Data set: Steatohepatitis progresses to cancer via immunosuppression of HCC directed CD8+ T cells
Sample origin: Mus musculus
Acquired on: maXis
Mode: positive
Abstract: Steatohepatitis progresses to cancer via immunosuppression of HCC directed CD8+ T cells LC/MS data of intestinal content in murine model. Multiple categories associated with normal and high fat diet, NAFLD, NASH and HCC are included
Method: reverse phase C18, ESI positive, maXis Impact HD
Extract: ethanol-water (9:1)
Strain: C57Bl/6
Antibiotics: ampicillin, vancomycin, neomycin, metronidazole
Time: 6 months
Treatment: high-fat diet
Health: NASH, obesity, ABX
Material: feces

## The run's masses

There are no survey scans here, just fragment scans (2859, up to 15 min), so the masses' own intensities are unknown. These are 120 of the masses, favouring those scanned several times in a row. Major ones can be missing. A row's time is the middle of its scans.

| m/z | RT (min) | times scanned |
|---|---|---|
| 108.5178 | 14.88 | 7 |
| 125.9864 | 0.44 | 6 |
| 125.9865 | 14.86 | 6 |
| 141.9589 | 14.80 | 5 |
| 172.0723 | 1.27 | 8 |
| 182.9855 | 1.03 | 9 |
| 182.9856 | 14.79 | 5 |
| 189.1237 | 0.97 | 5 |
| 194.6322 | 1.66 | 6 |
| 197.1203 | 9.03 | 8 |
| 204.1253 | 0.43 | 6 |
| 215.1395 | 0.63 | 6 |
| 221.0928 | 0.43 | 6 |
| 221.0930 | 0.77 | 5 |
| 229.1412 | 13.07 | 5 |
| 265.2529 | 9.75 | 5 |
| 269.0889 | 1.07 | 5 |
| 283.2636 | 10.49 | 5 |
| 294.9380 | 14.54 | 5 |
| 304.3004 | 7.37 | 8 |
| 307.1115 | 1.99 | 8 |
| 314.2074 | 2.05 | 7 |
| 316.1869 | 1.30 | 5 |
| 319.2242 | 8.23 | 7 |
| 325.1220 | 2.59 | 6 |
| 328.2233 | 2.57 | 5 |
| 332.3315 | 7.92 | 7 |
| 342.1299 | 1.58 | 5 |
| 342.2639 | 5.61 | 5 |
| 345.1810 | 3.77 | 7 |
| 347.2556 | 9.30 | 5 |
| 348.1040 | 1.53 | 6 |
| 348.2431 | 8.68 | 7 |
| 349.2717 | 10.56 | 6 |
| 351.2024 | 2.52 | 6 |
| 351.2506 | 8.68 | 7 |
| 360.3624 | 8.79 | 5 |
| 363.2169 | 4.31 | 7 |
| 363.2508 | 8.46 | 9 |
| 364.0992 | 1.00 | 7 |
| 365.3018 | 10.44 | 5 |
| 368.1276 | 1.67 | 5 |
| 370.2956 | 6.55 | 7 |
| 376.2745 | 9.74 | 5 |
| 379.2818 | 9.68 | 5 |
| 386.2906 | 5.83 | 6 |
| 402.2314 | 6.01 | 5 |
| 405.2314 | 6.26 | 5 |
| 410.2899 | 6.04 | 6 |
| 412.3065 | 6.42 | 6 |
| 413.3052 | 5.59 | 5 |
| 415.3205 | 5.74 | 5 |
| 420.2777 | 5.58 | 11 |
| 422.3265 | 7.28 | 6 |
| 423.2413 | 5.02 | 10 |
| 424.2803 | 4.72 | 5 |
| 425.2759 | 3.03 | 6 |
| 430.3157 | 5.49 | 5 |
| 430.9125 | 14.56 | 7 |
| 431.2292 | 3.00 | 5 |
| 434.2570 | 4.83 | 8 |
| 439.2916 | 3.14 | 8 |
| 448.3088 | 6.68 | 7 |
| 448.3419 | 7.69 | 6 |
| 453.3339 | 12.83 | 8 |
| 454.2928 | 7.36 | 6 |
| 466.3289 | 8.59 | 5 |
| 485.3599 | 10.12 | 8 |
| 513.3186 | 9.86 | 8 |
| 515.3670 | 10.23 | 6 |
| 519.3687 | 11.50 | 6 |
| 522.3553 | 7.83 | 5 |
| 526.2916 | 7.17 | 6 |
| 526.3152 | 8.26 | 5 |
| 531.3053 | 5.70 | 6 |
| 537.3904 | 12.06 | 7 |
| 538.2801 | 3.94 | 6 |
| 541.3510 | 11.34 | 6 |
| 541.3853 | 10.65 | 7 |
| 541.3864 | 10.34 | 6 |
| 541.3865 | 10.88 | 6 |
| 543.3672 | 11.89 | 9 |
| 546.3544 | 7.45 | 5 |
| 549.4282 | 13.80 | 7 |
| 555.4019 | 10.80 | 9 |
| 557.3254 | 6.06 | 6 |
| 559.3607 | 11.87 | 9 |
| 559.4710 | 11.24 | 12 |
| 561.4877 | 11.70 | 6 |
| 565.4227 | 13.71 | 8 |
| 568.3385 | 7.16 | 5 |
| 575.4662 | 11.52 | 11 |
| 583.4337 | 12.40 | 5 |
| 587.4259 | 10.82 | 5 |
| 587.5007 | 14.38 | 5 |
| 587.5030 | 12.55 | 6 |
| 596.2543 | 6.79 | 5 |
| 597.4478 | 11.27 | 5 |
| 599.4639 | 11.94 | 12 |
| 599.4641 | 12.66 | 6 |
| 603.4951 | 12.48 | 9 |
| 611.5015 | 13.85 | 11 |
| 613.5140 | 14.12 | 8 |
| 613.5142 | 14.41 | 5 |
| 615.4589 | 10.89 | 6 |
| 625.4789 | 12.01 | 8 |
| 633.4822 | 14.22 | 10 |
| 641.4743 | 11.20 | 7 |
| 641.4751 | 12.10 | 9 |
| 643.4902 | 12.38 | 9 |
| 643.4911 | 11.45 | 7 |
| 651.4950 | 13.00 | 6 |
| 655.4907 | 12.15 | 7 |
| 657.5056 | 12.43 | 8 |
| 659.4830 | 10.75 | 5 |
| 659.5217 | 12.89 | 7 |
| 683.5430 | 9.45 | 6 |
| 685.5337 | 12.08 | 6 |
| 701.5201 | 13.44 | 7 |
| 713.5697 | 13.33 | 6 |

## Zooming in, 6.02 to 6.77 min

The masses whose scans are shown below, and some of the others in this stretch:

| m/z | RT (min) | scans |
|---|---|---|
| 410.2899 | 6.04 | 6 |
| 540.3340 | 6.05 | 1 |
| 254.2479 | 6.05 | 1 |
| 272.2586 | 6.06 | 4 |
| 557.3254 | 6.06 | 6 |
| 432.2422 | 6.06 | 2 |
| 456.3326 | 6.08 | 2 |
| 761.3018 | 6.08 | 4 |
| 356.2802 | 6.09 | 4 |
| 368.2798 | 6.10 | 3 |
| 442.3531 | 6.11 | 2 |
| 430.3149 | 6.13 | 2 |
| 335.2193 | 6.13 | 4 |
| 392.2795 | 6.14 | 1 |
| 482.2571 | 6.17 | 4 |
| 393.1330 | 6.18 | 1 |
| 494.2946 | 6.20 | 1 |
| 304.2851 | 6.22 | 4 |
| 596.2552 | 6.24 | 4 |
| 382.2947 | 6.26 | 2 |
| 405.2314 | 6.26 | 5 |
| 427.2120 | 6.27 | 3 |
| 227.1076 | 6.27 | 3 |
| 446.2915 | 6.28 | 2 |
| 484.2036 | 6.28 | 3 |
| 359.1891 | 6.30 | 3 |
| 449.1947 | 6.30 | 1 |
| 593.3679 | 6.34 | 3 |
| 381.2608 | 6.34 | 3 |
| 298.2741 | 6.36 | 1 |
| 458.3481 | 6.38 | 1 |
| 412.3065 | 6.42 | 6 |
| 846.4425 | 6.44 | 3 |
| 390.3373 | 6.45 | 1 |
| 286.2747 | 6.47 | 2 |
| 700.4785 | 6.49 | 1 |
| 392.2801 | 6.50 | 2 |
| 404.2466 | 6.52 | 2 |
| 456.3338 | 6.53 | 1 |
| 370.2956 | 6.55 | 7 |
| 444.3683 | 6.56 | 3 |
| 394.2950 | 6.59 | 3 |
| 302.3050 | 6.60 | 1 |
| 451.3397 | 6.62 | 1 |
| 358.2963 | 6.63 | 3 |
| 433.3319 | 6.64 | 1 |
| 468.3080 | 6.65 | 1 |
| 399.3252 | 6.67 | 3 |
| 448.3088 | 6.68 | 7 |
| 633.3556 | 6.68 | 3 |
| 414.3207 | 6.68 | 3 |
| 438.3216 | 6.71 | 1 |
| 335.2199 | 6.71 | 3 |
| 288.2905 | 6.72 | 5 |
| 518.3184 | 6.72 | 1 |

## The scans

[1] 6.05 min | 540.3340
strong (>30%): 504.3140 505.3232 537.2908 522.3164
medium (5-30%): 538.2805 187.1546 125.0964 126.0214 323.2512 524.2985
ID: Losses from the precursor: 2 H2O to 504.3140. By mass alone: 125.0964 C8H13O+. No confident formula. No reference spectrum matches.

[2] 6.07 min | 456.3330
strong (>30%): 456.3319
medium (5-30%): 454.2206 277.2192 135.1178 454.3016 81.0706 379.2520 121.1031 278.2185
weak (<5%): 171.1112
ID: Tentative composition C25H46NO6+. This scan alone may not settle the call.

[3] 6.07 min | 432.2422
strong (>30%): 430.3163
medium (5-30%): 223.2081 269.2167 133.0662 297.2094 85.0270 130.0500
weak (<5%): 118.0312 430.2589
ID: Ion formula C21H38NO6S+; adduct and structure open. This scan alone may not settle the call. Much of the strong signal is not assigned to this ion.

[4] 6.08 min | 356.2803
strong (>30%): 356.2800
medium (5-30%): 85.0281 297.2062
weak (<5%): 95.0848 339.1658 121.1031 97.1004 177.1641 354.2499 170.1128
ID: Losses from the precursor: C3H9N to 297.2062. Tentative composition C20H38NO4+. (p = 0.89) Likely class: Fatty Acyls.

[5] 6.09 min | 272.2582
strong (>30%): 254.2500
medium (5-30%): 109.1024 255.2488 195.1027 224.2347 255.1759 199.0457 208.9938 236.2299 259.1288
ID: Tentative composition C16H34NO2+.

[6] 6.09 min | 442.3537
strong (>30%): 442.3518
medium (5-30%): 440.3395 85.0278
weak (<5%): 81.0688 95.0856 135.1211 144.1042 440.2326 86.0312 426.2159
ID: Tentative composition C25H48NO5+. This scan alone may not settle the call.

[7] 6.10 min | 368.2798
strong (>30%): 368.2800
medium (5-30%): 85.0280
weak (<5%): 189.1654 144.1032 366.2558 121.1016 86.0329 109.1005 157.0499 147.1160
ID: Ion formula C21H38NO4+; adduct and structure open. This scan alone may not settle the call. (p = 0.97)

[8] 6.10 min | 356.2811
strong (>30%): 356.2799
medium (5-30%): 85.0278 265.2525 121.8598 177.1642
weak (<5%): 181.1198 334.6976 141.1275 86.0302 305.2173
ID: Tentative composition C20H38NO4+. This scan alone may not settle the call.

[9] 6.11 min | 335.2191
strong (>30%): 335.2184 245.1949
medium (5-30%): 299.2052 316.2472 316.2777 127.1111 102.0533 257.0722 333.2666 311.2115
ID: Tentative composition C18H32NaO4+. This scan alone may not settle the call. Much of the strong signal is not assigned to this ion.

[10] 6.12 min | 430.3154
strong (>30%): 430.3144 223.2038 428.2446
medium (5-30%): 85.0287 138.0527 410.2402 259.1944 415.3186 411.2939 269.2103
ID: By mass alone: 85.0287 C4H5O2+. No confident formula. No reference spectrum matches.

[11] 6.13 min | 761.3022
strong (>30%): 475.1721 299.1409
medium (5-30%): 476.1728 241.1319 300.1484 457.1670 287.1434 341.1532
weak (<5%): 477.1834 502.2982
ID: Assigned product ions: 477.1834 C18H29N4O11+, 475.1721 C23H27N2O9+, 341.1532 C24H21O2+, 287.1434 C21H19O+. Likely formula C39H44N4O12 ([M+H]+, ion C39H45N4O12+). (p = 0.84). Likely class: Tetrapyrroles and derivatives.
Structure candidates for C39H44N4O12 [M+H]+, most likely first:
  22% Bilirubin glucuronide, C=CC1=C(C)C(=Cc2[nH]c(Cc3[nH]c(C=C4NC(=O)C(C)=C4C=C)c(C)c3CCC(=O)O)c(CCC(=O)OC3OC(C(=O)O)C(O)C(O)C3O)c2C)NC1=O
  13% mono(glucosyluronic acid)bilirubin, C=CC1=C(C)C(=Cc2[nH]c(Cc3[nH]c(C=C4NC(=O)C(C)=C4C=C)c(C)c3CCC(=O)OC3OC(C(=O)O)C(O)C(O)C3O)c(CCC(=O)O)c2C)NC1=O
  12% C=CC1=C(C)C(=Cc2[nH]c(Cc3[nH]c(C=C4NC(=O)C(C)=C4C=C)c(C)c3CCC(=O)O)c(CCC(=O)OC3C(O)OC(C(=O)O)C(O)C3O)c2C)NC1=O
  4% C=CC1=C(C)C(=Cc2[nH]c(Cc3[nH]c(C=C4NC(=O)C(C)=C4C=C)c(C)c3CCC(=O)OC3C(O)C(O)OC(C(=O)O)C3O)c(CCC(=O)O)c2C)NC1=O
  3% C=CC1=C(C)C(=Cc2[nH]c(Cc3[nH]c(C=C4NC(=O)C(C)=C4C=C)c(C)c3CCC(=O)O)c(CCC(=O)OC3C(O)C(O)OC(C(=O)O)C3O)c2C)NC1=O
  46% something else

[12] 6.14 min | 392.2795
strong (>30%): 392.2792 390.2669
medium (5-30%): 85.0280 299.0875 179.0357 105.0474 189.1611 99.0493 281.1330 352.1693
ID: Tentative composition C23H38NO4+. This scan alone may not settle the call.

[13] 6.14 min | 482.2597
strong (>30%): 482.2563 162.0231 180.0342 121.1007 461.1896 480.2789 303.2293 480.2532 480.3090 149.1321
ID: By mass alone: 149.1321 C11H17+, 121.1007 C9H13+. No confident formula. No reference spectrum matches.

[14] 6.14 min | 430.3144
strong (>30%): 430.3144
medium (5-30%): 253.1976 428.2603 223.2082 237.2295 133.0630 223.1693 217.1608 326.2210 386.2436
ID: Lipid: CAR 16:1;O2 (C23H43NO6, [M+H]+).

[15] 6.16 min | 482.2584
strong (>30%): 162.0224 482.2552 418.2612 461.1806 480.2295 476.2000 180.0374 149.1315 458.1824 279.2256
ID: No confident formula. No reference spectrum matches.

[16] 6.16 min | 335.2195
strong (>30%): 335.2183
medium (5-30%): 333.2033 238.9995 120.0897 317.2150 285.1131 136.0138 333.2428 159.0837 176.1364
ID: Tentative composition C18H32NaO4+. This scan alone may not settle the call.

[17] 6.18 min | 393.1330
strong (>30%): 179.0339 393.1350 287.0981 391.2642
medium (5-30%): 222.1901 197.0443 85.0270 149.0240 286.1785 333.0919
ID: Likely formula C23H20O6 ([M+H]+, ion C23H21O6+).

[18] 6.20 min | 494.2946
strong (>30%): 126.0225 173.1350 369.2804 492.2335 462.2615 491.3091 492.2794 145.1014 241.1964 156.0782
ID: By mass alone: 145.1014 C11H13+. No confident formula. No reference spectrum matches.

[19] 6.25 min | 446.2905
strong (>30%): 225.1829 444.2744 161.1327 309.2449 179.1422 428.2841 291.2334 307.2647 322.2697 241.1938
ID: Fragments: 179.1422 C12H19O+, 161.1327 C12H17+. Tentative composition C26H40NO5+.

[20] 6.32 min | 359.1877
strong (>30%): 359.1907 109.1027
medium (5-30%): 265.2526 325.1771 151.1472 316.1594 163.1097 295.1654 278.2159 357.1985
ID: No confident formula. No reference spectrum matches.

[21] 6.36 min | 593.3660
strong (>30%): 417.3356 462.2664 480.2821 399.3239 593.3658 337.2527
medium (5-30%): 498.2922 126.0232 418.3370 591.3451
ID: Losses from the precursor: C6H8O6 to 417.3356. Tentative composition C33H53O9+. This scan alone may not settle the call. Much of the strong signal is not assigned to this ion.

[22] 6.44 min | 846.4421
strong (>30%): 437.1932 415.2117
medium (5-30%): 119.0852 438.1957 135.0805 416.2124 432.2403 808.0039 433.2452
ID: Tentative composition C48H64NO12+. Another ion of the same compound would help confirm this.

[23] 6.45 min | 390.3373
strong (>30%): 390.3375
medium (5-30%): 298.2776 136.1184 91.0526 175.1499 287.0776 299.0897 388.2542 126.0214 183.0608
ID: No confident formula. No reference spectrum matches.

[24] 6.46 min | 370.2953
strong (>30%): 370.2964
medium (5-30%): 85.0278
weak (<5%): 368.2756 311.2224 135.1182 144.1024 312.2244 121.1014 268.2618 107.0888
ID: Assigned product ions: 311.2224 C18H31O4+, 144.1024 C7H14NO2+, 121.1014 C9H13+, 85.0278 C4H5O2+. Lipid: CAR 14:1 (C21H39NO4, [M+H]+).

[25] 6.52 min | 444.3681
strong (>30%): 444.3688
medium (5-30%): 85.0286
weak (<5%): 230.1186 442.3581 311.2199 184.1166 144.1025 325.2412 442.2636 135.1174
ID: acylcarnitine; CAR 18:0;O; C25H49NO5; [M+H]+.

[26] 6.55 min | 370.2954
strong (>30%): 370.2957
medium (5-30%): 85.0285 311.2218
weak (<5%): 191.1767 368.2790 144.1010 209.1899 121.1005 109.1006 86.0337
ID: acylcarnitine; CAR 14:1; C21H39NO4; [M+H]+.

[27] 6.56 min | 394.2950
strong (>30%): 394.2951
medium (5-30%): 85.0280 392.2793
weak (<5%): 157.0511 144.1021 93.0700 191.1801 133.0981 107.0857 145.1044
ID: Ion formula C23H40NO4+; adduct and structure open. (p = 1.00) Likely class: Fatty Acyls.

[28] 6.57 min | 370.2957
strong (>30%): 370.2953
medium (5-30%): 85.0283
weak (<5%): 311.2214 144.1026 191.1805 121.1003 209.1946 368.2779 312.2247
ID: Assigned ions: 311.2214 C18H31O4+, 191.1805 C14H23+, 144.1026 C7H14NO2+, 121.1003 C9H13+, 85.0283 C4H5O2+. CAR 14:1, C21H39NO4, [M+H]+; acylcarnitine by its class-specific fragments.

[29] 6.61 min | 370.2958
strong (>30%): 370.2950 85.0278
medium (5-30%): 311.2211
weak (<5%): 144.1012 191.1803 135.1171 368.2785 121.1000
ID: Level 3: CAR 14:1 | C21H39NO4 | [M+H]+.

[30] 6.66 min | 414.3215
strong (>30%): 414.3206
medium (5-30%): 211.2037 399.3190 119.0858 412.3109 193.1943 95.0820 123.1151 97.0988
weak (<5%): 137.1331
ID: By mass alone: 137.1331 C10H17+, 119.0858 C9H11+. No confident formula. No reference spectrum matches.

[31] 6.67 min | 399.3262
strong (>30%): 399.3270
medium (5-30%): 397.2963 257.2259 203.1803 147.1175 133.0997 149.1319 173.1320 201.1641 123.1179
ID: Fragment formulas: 257.2259 C19H29+, 203.1803 C15H23+, 149.1319 C11H17+, 147.1175 C11H15+. Tentative composition C27H43O2+.

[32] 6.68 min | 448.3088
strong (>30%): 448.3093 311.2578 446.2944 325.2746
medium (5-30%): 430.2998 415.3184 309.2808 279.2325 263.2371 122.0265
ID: Likely formula C23H45NO5S ([M+H]+, ion C23H46NO5S+). This scan alone may not settle the call. (p = 0.72)

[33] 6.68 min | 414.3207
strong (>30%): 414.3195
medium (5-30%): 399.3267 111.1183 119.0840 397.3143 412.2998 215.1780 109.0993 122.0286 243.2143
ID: No confident formula. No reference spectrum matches.

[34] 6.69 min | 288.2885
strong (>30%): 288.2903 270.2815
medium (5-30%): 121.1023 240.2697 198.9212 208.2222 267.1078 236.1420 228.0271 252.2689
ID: Tentative composition C17H38NO2+. This scan alone may not settle the call.

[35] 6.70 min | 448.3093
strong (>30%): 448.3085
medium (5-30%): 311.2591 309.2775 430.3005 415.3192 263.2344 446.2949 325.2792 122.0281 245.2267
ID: Assigned ions: 311.2591 C19H35O3+, 245.2267 C18H29+. Likely formula C23H45NO5S ([M+H]+, ion C23H46NO5S+).

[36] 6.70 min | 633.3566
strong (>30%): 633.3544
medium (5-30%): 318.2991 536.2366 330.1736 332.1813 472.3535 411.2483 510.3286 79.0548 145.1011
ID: By mass alone: 145.1011 C11H13+, 79.0548 C6H7+. No confident formula. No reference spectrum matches.

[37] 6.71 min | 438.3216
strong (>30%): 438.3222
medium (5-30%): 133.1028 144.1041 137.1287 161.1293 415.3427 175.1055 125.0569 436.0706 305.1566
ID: Tentative composition C25H44NO5+. This scan alone may not settle the call.

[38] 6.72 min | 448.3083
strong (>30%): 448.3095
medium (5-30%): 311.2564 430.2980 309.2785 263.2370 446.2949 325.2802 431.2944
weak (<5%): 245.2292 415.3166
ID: Losses from the precursor: H2O to 430.2980, C8H13NO5 to 245.2292. Likely formula C23H45NO5S ([M+H]+, ion C23H46NO5S+). (p = 0.74)

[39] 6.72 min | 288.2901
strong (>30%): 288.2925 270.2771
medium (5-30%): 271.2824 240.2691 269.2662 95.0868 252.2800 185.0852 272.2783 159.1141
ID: No confident formula. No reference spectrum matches.

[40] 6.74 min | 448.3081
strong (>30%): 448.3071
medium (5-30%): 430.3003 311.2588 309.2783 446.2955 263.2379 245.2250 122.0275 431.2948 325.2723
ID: Likely formula C23H45NO5S ([M+H]+, ion C23H46NO5S+). This scan alone may not settle the call. (p = 0.72)

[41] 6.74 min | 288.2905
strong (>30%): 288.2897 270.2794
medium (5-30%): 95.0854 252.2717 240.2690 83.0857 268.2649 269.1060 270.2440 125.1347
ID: Losses from the precursor: H2O to 270.2794. Assigned ions: 270.2794 C17H36NO+, 240.2690 C16H34N+, 95.0854 C7H11+. Tentative composition C17H38NO2+.

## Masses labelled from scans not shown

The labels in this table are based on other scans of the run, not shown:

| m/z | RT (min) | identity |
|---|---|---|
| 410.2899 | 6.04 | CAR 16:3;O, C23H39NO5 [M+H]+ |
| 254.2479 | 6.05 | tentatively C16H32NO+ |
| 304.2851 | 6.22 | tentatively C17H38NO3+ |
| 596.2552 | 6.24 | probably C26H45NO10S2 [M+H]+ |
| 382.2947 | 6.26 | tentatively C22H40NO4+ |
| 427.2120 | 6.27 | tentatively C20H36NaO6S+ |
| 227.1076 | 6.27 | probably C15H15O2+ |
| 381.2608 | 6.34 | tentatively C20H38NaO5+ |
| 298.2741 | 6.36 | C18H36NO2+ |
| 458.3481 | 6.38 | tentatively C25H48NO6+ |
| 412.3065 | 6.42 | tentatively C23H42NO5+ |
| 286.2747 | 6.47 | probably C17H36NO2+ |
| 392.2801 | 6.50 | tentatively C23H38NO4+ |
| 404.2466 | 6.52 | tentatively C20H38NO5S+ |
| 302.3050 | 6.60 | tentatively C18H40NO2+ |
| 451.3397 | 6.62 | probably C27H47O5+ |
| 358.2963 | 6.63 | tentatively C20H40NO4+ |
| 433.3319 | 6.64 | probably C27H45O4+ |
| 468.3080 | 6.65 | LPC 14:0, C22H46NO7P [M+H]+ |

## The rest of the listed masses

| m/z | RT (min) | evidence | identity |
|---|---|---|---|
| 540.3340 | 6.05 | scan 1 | no label |
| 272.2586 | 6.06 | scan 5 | tentatively C16H34NO2+ |
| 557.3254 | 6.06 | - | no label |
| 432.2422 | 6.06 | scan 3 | probably C21H38NO6S+ (the spectrum may be mixed) |
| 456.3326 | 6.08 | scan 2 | tentatively C25H46NO6+ |
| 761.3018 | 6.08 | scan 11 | probably C39H44N4O12 [M+H]+ |
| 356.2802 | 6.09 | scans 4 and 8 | tentatively C20H38NO4+ |
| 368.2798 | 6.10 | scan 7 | probably C21H38NO4+ |
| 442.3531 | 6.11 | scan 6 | tentatively C25H48NO5+ |
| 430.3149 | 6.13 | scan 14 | CAR 16:1;O2, C23H43NO6 [M+H]+ |
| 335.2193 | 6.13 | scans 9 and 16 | tentatively C18H32NaO4+ (the spectrum may be mixed) |
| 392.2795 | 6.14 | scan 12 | tentatively C23H38NO4+ |
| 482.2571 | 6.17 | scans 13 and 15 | no label |
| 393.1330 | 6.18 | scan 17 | probably C23H20O6 [M+H]+ |
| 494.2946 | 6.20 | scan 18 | no label |
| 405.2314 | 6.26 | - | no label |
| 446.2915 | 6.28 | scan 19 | tentatively C26H40NO5+ |
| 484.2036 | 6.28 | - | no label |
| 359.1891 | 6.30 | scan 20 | no label |
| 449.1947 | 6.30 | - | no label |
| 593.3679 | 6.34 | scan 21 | tentatively C33H53O9+ (the spectrum may be mixed) |
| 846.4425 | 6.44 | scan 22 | tentatively C48H64NO12+ |
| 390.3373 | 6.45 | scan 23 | no label |
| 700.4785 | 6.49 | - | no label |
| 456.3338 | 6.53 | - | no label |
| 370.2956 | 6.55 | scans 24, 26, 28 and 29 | CAR 14:1, C21H39NO4 [M+H]+ |
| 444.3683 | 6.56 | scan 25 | CAR 18:0;O, C25H49NO5 [M+H]+ |
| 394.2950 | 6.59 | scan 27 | C23H40NO4+ |
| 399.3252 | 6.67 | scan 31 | tentatively C27H43O2+ |
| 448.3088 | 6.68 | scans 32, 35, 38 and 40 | probably C23H45NO5S [M+H]+ |
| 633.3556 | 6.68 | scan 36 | no label |
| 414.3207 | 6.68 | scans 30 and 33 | no label |
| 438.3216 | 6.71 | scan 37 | tentatively C25H44NO5+ |
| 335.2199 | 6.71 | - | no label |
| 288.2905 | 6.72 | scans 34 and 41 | tentatively C17H38NO2+ |
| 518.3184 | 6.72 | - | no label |